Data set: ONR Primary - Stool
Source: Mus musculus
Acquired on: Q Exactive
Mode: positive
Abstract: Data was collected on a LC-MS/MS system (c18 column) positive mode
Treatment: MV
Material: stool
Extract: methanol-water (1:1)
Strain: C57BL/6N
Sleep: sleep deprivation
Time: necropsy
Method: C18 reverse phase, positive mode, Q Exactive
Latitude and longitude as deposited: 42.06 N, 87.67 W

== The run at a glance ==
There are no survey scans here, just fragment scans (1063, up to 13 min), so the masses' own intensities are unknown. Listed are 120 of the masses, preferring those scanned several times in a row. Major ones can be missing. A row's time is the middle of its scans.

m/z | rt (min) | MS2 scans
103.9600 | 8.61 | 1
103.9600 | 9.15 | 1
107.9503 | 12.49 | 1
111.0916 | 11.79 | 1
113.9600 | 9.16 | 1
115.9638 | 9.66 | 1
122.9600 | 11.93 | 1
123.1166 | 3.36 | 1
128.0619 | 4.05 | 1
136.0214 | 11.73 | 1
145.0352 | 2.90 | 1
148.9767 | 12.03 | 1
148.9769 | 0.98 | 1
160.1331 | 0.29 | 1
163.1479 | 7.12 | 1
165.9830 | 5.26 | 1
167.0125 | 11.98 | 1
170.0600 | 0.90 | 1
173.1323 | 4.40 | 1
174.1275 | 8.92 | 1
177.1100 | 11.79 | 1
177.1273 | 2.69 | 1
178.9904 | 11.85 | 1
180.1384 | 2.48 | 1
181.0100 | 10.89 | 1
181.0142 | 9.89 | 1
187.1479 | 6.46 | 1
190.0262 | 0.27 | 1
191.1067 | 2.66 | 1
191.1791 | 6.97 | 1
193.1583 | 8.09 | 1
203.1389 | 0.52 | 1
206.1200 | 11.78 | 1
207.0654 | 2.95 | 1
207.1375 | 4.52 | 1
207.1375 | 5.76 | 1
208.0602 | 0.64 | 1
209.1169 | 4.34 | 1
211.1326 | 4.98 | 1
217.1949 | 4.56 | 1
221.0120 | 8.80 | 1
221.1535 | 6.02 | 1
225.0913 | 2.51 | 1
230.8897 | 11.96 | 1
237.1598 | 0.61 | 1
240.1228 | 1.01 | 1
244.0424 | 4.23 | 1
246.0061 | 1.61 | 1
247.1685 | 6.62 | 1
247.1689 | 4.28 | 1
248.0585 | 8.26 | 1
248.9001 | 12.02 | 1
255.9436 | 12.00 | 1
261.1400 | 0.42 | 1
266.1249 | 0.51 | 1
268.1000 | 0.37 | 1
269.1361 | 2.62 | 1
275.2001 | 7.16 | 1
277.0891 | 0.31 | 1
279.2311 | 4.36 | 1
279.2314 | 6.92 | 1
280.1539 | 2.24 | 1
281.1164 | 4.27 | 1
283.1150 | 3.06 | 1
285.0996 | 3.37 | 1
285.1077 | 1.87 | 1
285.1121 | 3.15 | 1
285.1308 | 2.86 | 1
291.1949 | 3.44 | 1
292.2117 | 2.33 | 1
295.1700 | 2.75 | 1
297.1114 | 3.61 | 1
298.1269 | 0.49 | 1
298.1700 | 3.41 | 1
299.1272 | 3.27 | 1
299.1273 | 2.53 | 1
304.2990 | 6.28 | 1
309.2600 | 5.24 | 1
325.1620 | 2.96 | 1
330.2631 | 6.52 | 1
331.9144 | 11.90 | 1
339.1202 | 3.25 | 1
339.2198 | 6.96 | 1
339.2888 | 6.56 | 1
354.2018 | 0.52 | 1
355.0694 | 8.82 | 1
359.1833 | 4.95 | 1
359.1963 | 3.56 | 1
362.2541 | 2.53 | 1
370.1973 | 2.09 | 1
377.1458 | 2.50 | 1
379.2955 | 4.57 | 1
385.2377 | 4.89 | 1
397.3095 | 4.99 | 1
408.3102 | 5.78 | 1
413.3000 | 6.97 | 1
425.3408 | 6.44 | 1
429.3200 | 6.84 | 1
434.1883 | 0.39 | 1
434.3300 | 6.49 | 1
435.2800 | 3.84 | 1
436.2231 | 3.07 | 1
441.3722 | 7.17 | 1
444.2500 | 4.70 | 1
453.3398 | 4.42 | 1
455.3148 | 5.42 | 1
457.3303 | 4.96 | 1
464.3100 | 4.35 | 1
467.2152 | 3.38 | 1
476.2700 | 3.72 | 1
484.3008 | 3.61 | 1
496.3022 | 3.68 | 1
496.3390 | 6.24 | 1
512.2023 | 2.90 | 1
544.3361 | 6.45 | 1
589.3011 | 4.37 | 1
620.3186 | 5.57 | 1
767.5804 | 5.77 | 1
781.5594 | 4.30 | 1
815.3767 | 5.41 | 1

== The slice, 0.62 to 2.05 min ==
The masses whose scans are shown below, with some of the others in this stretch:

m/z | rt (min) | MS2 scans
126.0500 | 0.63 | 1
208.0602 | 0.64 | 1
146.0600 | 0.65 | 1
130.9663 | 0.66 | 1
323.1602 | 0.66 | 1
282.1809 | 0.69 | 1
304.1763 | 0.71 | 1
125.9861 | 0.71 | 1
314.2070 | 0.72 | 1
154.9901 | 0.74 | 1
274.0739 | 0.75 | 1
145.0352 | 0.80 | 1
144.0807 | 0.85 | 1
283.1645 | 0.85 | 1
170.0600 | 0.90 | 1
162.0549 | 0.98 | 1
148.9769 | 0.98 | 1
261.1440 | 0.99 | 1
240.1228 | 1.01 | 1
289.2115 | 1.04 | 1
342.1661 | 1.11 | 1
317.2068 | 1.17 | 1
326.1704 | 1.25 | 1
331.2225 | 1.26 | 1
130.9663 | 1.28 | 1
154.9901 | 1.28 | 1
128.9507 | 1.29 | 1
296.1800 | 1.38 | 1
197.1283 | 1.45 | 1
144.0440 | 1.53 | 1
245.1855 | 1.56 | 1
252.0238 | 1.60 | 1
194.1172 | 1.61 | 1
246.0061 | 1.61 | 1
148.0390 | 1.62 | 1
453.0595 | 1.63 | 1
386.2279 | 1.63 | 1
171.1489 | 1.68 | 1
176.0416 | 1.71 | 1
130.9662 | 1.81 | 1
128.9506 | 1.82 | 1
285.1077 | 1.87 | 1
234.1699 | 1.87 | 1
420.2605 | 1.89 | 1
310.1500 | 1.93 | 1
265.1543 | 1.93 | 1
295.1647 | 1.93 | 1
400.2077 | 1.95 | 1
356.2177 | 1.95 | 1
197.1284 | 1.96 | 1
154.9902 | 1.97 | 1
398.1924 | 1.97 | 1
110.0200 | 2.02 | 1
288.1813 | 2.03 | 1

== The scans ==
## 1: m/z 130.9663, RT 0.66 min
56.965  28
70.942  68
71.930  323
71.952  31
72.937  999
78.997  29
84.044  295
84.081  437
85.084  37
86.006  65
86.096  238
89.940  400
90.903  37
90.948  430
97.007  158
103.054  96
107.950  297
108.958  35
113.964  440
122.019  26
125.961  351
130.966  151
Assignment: Reads as inorganic or metal-containing ion. (p = 0.80)

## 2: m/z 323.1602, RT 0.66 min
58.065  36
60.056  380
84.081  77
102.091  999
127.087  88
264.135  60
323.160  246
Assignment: Fragments with one fitting formula: 127.087 C6H11N2O+, 102.091 C5H12NO+, 84.081 C5H10N+.

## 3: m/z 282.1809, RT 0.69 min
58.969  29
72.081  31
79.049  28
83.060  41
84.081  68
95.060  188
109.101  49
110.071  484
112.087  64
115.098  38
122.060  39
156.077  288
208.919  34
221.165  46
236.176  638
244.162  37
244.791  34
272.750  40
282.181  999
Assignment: [M+H]+ of C14H23N3O3; probably 3-(1H-imidazol-5-yl)-2-(octanoylamino)propanoic acid, CCCCCCCC(=O)NC(Cc1cnc[nH]1)C(=O)O or a near isomer. (p = 0.79). Likely class: Carboxylic acids and derivatives.
Structure candidates for C14H23N3O3 [M+H]+, most likely first: 3-(1H-imidazol-5-yl)-2-(octanoylamino)propanoic acid, CCCCCCCC(=O)NC(Cc1cnc[nH]1)C(=O)O: 21%; something else: 79%
Annotated peaks: 72.081 C4H10N+; 83.060 C4H7N2+ (loss of C10H17NO3); 84.081 C5H10N+ (loss of C9H14N2O3); 95.060 C5H7N2+ (loss of C9H17NO3); 109.101 C8H13+ (loss of C6H11N3O3); 110.071 C5H8N3+ (loss of C9H16O3); 112.087 C5H10N3+ (loss of C9H14O3); 122.060 C7H8NO+ (loss of C7H16N2O2); 156.077 C6H10N3O2+ (loss of C8H14O); 221.165 C13H21N2O+ (loss of CH3NO2); 236.176 C13H22N3O+ (loss of CH2O2); 282.181 C14H24N3O3+ precursor

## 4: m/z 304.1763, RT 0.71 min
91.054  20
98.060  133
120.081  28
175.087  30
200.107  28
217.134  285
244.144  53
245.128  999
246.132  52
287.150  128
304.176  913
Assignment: [M+H]+ of C15H21N5O2; probably N=C(N)NCCCC1NC(=O)C(Cc2ccccc2)NC1=O or a near isomer. (p = 0.75). Likely class: Carboxylic acids and derivatives.
Annotated peaks: 98.060 C5H8NO+; 217.134 C13H17N2O+ (loss of C2H5N3O); 244.144 C14H18N3O+ (loss of CH4N2O); 245.128 C14H17N2O2+ (loss of CH5N3); 287.150 C15H19N4O2+ (loss of NH3); 304.176 C15H22N5O2+ precursor

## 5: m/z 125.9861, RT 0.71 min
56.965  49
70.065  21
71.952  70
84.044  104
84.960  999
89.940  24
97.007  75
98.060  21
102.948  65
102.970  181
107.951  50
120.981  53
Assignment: Probably not a sample metabolite as such: calcium adduct ion, CaC3H4NO2+. (p = 0.65)

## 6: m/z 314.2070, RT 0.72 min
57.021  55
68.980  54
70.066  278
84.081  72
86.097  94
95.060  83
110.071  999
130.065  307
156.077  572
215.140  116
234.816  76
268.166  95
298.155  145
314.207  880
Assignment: Ion C15H28N3O4+, likely [M+H]+ of C15H27N3O4; structure open. This scan alone may not settle the call. (p = 0.76).
Annotated peaks: 70.066 C4H8N+; 84.081 C5H10N+; 86.097 C5H12N+; 95.060 C5H7N2+; 110.071 C5H8N3+; 130.065 C9H8N+; 156.077 C6H10N3O2+ (loss of C9H18O2); 215.140 C10H19N2O3+ (loss of C5H9NO); 268.166 C13H22N3O3+ (loss of C2H6O); 314.207 C15H28N3O4+ precursor

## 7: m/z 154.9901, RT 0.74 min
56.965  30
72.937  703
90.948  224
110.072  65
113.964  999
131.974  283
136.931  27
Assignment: Reads as inorganic or metal-containing ion. (p = 0.80)

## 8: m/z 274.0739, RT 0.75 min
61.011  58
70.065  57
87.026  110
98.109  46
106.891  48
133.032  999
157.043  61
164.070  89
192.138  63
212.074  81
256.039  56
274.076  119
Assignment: Ion formula probably C11H16NO5S+. This scan alone may not settle the call. (p = 0.75).
Annotated peaks: 61.011 C2H5S+; 70.065 C4H8N+; 87.026 C4H7S+ (loss of C7H9NO5); 133.032 C5H9O2S+ (loss of C6H7NO3); 164.070 C9H10NO2+ (loss of C2H6O3S); 212.074 C10H14NO2S+ (loss of CH2O3); 274.076 C11H16NO5S+ precursor

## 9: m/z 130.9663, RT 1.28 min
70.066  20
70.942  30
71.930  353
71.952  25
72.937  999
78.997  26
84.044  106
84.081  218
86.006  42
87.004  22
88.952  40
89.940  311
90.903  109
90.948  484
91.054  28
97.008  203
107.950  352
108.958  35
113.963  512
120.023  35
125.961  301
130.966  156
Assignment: Reads as inorganic or metal-containing ion. (p = 0.80)

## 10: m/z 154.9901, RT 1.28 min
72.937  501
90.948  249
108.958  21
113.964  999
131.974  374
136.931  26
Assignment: Reads as inorganic or metal-containing ion. (p = 0.80)

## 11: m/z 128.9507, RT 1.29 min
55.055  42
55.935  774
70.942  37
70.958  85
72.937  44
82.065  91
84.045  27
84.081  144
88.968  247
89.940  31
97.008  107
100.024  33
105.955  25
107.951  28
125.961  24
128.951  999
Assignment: Reads as inorganic or metal-containing ion. (p = 0.80)

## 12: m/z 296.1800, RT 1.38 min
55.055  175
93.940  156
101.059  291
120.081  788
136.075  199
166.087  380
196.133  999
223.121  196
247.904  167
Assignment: Fragments with one fitting formula: 120.081 C8H10N+, 55.055 C4H7+. Commonly read as 120.081 (phenylalanine immonium), though other structures fit.

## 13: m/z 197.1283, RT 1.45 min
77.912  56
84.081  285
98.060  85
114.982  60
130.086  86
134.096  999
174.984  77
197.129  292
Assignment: Likely alpha-Amino-1H-pyrrole-1-hexanoic acid, NC(CCCCn1cccc1)C(=O)O (C10H16N2O2, [M+H]+). (p = 0.71). Likely class: Carboxylic acids and derivatives.
Structure candidates for C10H16N2O2 [M+H]+, most likely first: alpha-Amino-1H-pyrrole-1-hexanoic acid, NC(CCCCn1cccc1)C(=O)O: 71%; something else: 29%
Annotated peaks: 84.081 C5H10N+ (loss of C5H7NO2); 98.060 C5H8NO+ (loss of C5H9NO); 130.086 C6H12NO2+ from *CCCCC(N)C(=O)O; 134.096 C9H12N+ (loss of CH5NO2); 197.129 C10H17N2O2+ precursor

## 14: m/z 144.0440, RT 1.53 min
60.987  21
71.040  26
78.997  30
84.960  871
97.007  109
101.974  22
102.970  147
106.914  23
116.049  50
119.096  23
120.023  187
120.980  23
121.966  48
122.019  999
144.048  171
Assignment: Ion formula probably C9H6NO+. This scan alone may not settle the call. Some main peaks are unassigned, so the spectrum may be mixed.

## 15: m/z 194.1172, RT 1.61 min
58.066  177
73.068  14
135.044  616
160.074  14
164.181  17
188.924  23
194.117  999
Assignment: [M]+ of C11H16NO2; a weak lead is (4-carboxyphenyl)methyl-trimethylazanium, C[N+](C)(C)Cc1ccc(C(=O)O)cc1 or something close to it. (p = 0.50).
Structure candidates for C11H16NO2 [M]+, most likely first: (4-carboxyphenyl)methyl-trimethylazanium, C[N+](C)(C)Cc1ccc(C(=O)O)cc1: 29%; (3-carboxyphenyl)methyl-trimethylazanium, C[N+](C)(C)Cc1cccc(C(=O)O)c1: 3%; something else: 68%
Annotated peaks: 58.066 C3H8N+ (loss of C8H8O2); 135.044 C8H7O2+ (loss of C3H9N); 194.117 C11H16NO2+ precursor

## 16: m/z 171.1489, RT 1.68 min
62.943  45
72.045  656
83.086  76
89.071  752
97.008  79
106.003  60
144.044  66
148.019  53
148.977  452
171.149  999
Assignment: Ion C9H19N2O+, likely [M+H]+ of C9H18N2O; structure open. (p = 0.87).
Structure candidates for C9H18N2O [M+H]+, most likely first: 3-Cyclohexyl-1,1-dimethylurea, CN(C)C(=O)NC1CCCCC1: 14%; something else: 86%
Annotated peaks: 72.045 C3H6NO+ (loss of C6H13N); 83.086 C6H11+ (loss of C3H8N2O); 89.071 C3H9N2O+ (loss of C6H10); 171.149 C9H19N2O+ precursor

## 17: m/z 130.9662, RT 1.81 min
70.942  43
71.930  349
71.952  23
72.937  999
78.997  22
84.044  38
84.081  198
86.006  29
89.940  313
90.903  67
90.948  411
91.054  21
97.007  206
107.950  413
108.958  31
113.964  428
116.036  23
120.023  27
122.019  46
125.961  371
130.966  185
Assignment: Reads as inorganic or metal-containing ion. (p = 0.80)

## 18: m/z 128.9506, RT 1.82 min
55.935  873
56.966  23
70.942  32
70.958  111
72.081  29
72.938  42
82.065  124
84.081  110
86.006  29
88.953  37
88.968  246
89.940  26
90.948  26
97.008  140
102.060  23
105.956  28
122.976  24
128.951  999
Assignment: Reads as inorganic or metal-containing ion. (p = 0.80)

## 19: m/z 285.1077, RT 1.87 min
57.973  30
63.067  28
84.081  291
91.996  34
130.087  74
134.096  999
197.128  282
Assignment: Formula candidates: C12H17N2O6+, score 0.84. The first would be C12H16N2O6 as [M+H]+. If C12H17N2O6+: fragments: 197.128 C10H17N2O2+, 134.096 C9H12N+, 130.087 C6H12NO2+, 84.081 C5H10N+.

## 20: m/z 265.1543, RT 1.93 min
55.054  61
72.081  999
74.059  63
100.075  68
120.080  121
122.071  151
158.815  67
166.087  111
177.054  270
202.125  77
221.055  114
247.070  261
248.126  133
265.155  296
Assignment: [M+H]+ of C14H20N2O3; a weak lead is Valylphenylalanine, CC(C)C(N)C(=O)NC(Cc1ccccc1)C(=O)O or something close to it. (p = 0.50). Likely class: Carboxylic acids and derivatives.
Annotated peaks: 55.054 C4H7+; 72.081 C4H10N+ (loss of C10H11NO3); 100.075 C5H10NO+ (loss of C9H11NO2); 120.080 C8H10N+ (loss of C6H11NO3); 166.087 C9H12NO2+ (loss of C5H9NO); 177.054 C10H9O3+ (loss of C4H12N2); 265.155 C14H21N2O3+ precursor

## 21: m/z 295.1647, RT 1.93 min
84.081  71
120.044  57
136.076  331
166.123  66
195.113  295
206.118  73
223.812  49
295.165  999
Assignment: Ion C15H23N2O4+, likely [M+H]+ of C15H22N2O4; structure open. (p = 0.70).
Structure candidates for C15H22N2O4 [M+H]+, most likely first: 2-(6-aminohexanoylamino)-3-(4-hydroxyphenyl)propanoic acid, NCCCCCC(=O)NC(Cc1ccc(O)cc1)C(=O)O: 12%; something else: 88%
Annotated peaks: 84.081 C5H10N+; 120.044 C7H6NO+ (loss of C8H17NO3); 136.076 C8H10NO+ (loss of C7H13NO3); 166.123 C10H16NO+ (loss of C5H7NO3); 195.113 C10H15N2O2+ (loss of C5H8O2); 206.118 C12H16NO2+ (loss of C3H7NO2); 295.165 C15H23N2O4+ precursor

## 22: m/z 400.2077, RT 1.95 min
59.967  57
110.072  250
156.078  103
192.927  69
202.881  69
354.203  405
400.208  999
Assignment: Ion C18H30N3O7+, likely [M+H]+ of C18H29N3O7; structure open. This scan alone may not settle the call. (p = 0.74).
Structure candidates for C18H29N3O7 [M+H]+, most likely first: O=C(CCCCCCCC(=O)OCC(O)CO)NC(Cc1cnc[nH]1)C(=O)O (in silico): 9%; CCC(CO)(CO)COC(=O)CCCCC(=O)NC(Cc1cnc[nH]1)C(=O)O (in silico): 3%; something else: 88%
Annotated peaks: 110.072 C5H8N3+; 354.203 C17H28N3O5+ (loss of CH2O2); 400.208 C18H30N3O7+ precursor

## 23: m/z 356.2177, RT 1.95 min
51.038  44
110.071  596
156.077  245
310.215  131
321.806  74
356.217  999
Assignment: Composition C17H30N3O5+; not identified further. (p = 0.91). Likely class: Carboxylic acids and derivatives. This scan alone may not settle the call.
Annotated peaks: 110.071 C5H8N3+; 156.077 C6H10N3O2+; 356.217 C17H30N3O5+ precursor

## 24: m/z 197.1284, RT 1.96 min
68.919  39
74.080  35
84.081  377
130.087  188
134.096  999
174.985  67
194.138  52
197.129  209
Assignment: Likely alpha-Amino-1H-pyrrole-1-hexanoic acid, NC(CCCCn1cccc1)C(=O)O (C10H16N2O2, [M+H]+). (p = 0.72). Likely class: Carboxylic acids and derivatives.
Structure candidates for C10H16N2O2 [M+H]+, most likely first: alpha-Amino-1H-pyrrole-1-hexanoic acid, NC(CCCCn1cccc1)C(=O)O: 72%; something else: 28%
Annotated peaks: 84.081 C5H10N+ (loss of C5H7NO2); 130.087 C6H12NO2+ from *CCCCC(N)C(=O)O; 134.096 C9H12N+ (loss of CH5NO2); 197.129 C10H17N2O2+ precursor

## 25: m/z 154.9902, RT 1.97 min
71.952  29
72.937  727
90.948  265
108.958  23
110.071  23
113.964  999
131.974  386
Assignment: Reads as inorganic or metal-containing ion. (p = 0.80)

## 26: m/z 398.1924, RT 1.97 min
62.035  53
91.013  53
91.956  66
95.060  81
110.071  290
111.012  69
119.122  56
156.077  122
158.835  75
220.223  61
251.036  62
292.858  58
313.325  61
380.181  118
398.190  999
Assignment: Ion C18H28N3O7+, likely [M+H]+ of C18H27N3O7; structure open. This scan alone may not settle the call. (p = 0.86).
Annotated peaks: 95.060 C5H7N2+; 110.071 C5H8N3+; 156.077 C6H10N3O2+; 380.181 C18H26N3O6+ (loss of H2O); 398.190 C18H28N3O7+ precursor

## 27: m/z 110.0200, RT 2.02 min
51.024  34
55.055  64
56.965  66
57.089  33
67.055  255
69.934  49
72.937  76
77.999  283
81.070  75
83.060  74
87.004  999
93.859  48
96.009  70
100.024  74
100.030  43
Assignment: Reads as inorganic or metal-containing ion. This scan alone may not settle the call. (p = 0.90)

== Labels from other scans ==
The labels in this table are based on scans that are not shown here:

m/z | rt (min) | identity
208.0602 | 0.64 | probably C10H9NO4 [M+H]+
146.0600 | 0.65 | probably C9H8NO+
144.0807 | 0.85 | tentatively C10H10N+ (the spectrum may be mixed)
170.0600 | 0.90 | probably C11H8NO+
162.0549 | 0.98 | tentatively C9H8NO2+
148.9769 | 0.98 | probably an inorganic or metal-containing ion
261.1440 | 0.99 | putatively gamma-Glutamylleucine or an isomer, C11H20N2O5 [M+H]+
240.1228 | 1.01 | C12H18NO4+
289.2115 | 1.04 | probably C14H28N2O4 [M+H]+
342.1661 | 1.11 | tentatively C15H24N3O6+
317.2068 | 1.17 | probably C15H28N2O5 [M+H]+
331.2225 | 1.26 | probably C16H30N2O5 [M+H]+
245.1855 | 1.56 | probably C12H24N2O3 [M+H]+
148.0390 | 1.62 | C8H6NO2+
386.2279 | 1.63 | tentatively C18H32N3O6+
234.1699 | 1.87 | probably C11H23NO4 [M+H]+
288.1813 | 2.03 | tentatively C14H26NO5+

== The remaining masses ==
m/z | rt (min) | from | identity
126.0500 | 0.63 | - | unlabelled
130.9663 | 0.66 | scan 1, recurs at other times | probably an inorganic or metal-containing ion (perhaps background, or a peak's tail)
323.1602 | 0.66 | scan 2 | unlabelled
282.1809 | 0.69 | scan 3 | likely 3-(1H-imidazol-5-yl)-2-(octanoylamino)propanoic acid or an isomer, C14H23N3O3 [M+H]+
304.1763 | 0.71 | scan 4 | likely N=C(N)NCCCC1NC(=O)C(Cc2ccccc2)NC1=O or an isomer, C15H21N5O2 [M+H]+
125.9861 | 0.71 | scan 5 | probably a calcium adduct ion
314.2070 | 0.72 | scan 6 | probably C15H27N3O4 [M+H]+
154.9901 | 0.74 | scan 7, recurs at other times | probably an inorganic or metal-containing ion (perhaps background, or a peak's tail)
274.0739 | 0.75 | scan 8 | tentatively C11H16NO5S+
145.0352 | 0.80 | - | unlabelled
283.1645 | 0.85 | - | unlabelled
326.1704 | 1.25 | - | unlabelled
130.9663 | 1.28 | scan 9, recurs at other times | probably an inorganic or metal-containing ion (perhaps background, or a peak's tail)
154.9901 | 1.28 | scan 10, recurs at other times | probably an inorganic or metal-containing ion (perhaps background, or a peak's tail)
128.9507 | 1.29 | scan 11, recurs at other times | probably an inorganic or metal-containing ion (perhaps background, or a peak's tail)
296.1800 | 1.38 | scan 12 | unlabelled
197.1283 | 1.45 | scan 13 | likely alpha-Amino-1H-pyrrole-1-hexanoic acid, C10H16N2O2 [M+H]+
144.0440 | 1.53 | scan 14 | tentatively C9H6NO+ (the spectrum may be mixed)
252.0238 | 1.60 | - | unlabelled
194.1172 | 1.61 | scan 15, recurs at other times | tentatively (4-carboxyphenyl)methyl-trimethylazanium or an isomer, C11H16NO2 [M]+, usually a lab contaminant (perhaps background, or a peak's tail)
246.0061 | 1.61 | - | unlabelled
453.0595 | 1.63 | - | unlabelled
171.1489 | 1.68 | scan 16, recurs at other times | probably C9H18N2O [M+H]+ (perhaps background, or a peak's tail)
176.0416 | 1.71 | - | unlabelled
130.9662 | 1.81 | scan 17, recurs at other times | probably an inorganic or metal-containing ion (perhaps background, or a peak's tail)
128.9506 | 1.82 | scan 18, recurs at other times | probably an inorganic or metal-containing ion (perhaps background, or a peak's tail)
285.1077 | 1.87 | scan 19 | unlabelled
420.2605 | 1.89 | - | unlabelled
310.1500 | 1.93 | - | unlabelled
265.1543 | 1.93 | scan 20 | tentatively Valylphenylalanine or an isomer, C14H20N2O3 [M+H]+
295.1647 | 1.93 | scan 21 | probably C15H22N2O4 [M+H]+
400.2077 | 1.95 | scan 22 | probably C18H29N3O7 [M+H]+
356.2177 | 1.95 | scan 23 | probably C17H30N3O5+
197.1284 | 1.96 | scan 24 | likely alpha-Amino-1H-pyrrole-1-hexanoic acid, C10H16N2O2 [M+H]+
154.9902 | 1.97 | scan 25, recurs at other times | probably an inorganic or metal-containing ion (perhaps background, or a peak's tail)
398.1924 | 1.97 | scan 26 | probably C18H27N3O7 [M+H]+
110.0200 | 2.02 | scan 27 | probably an inorganic or metal-containing ion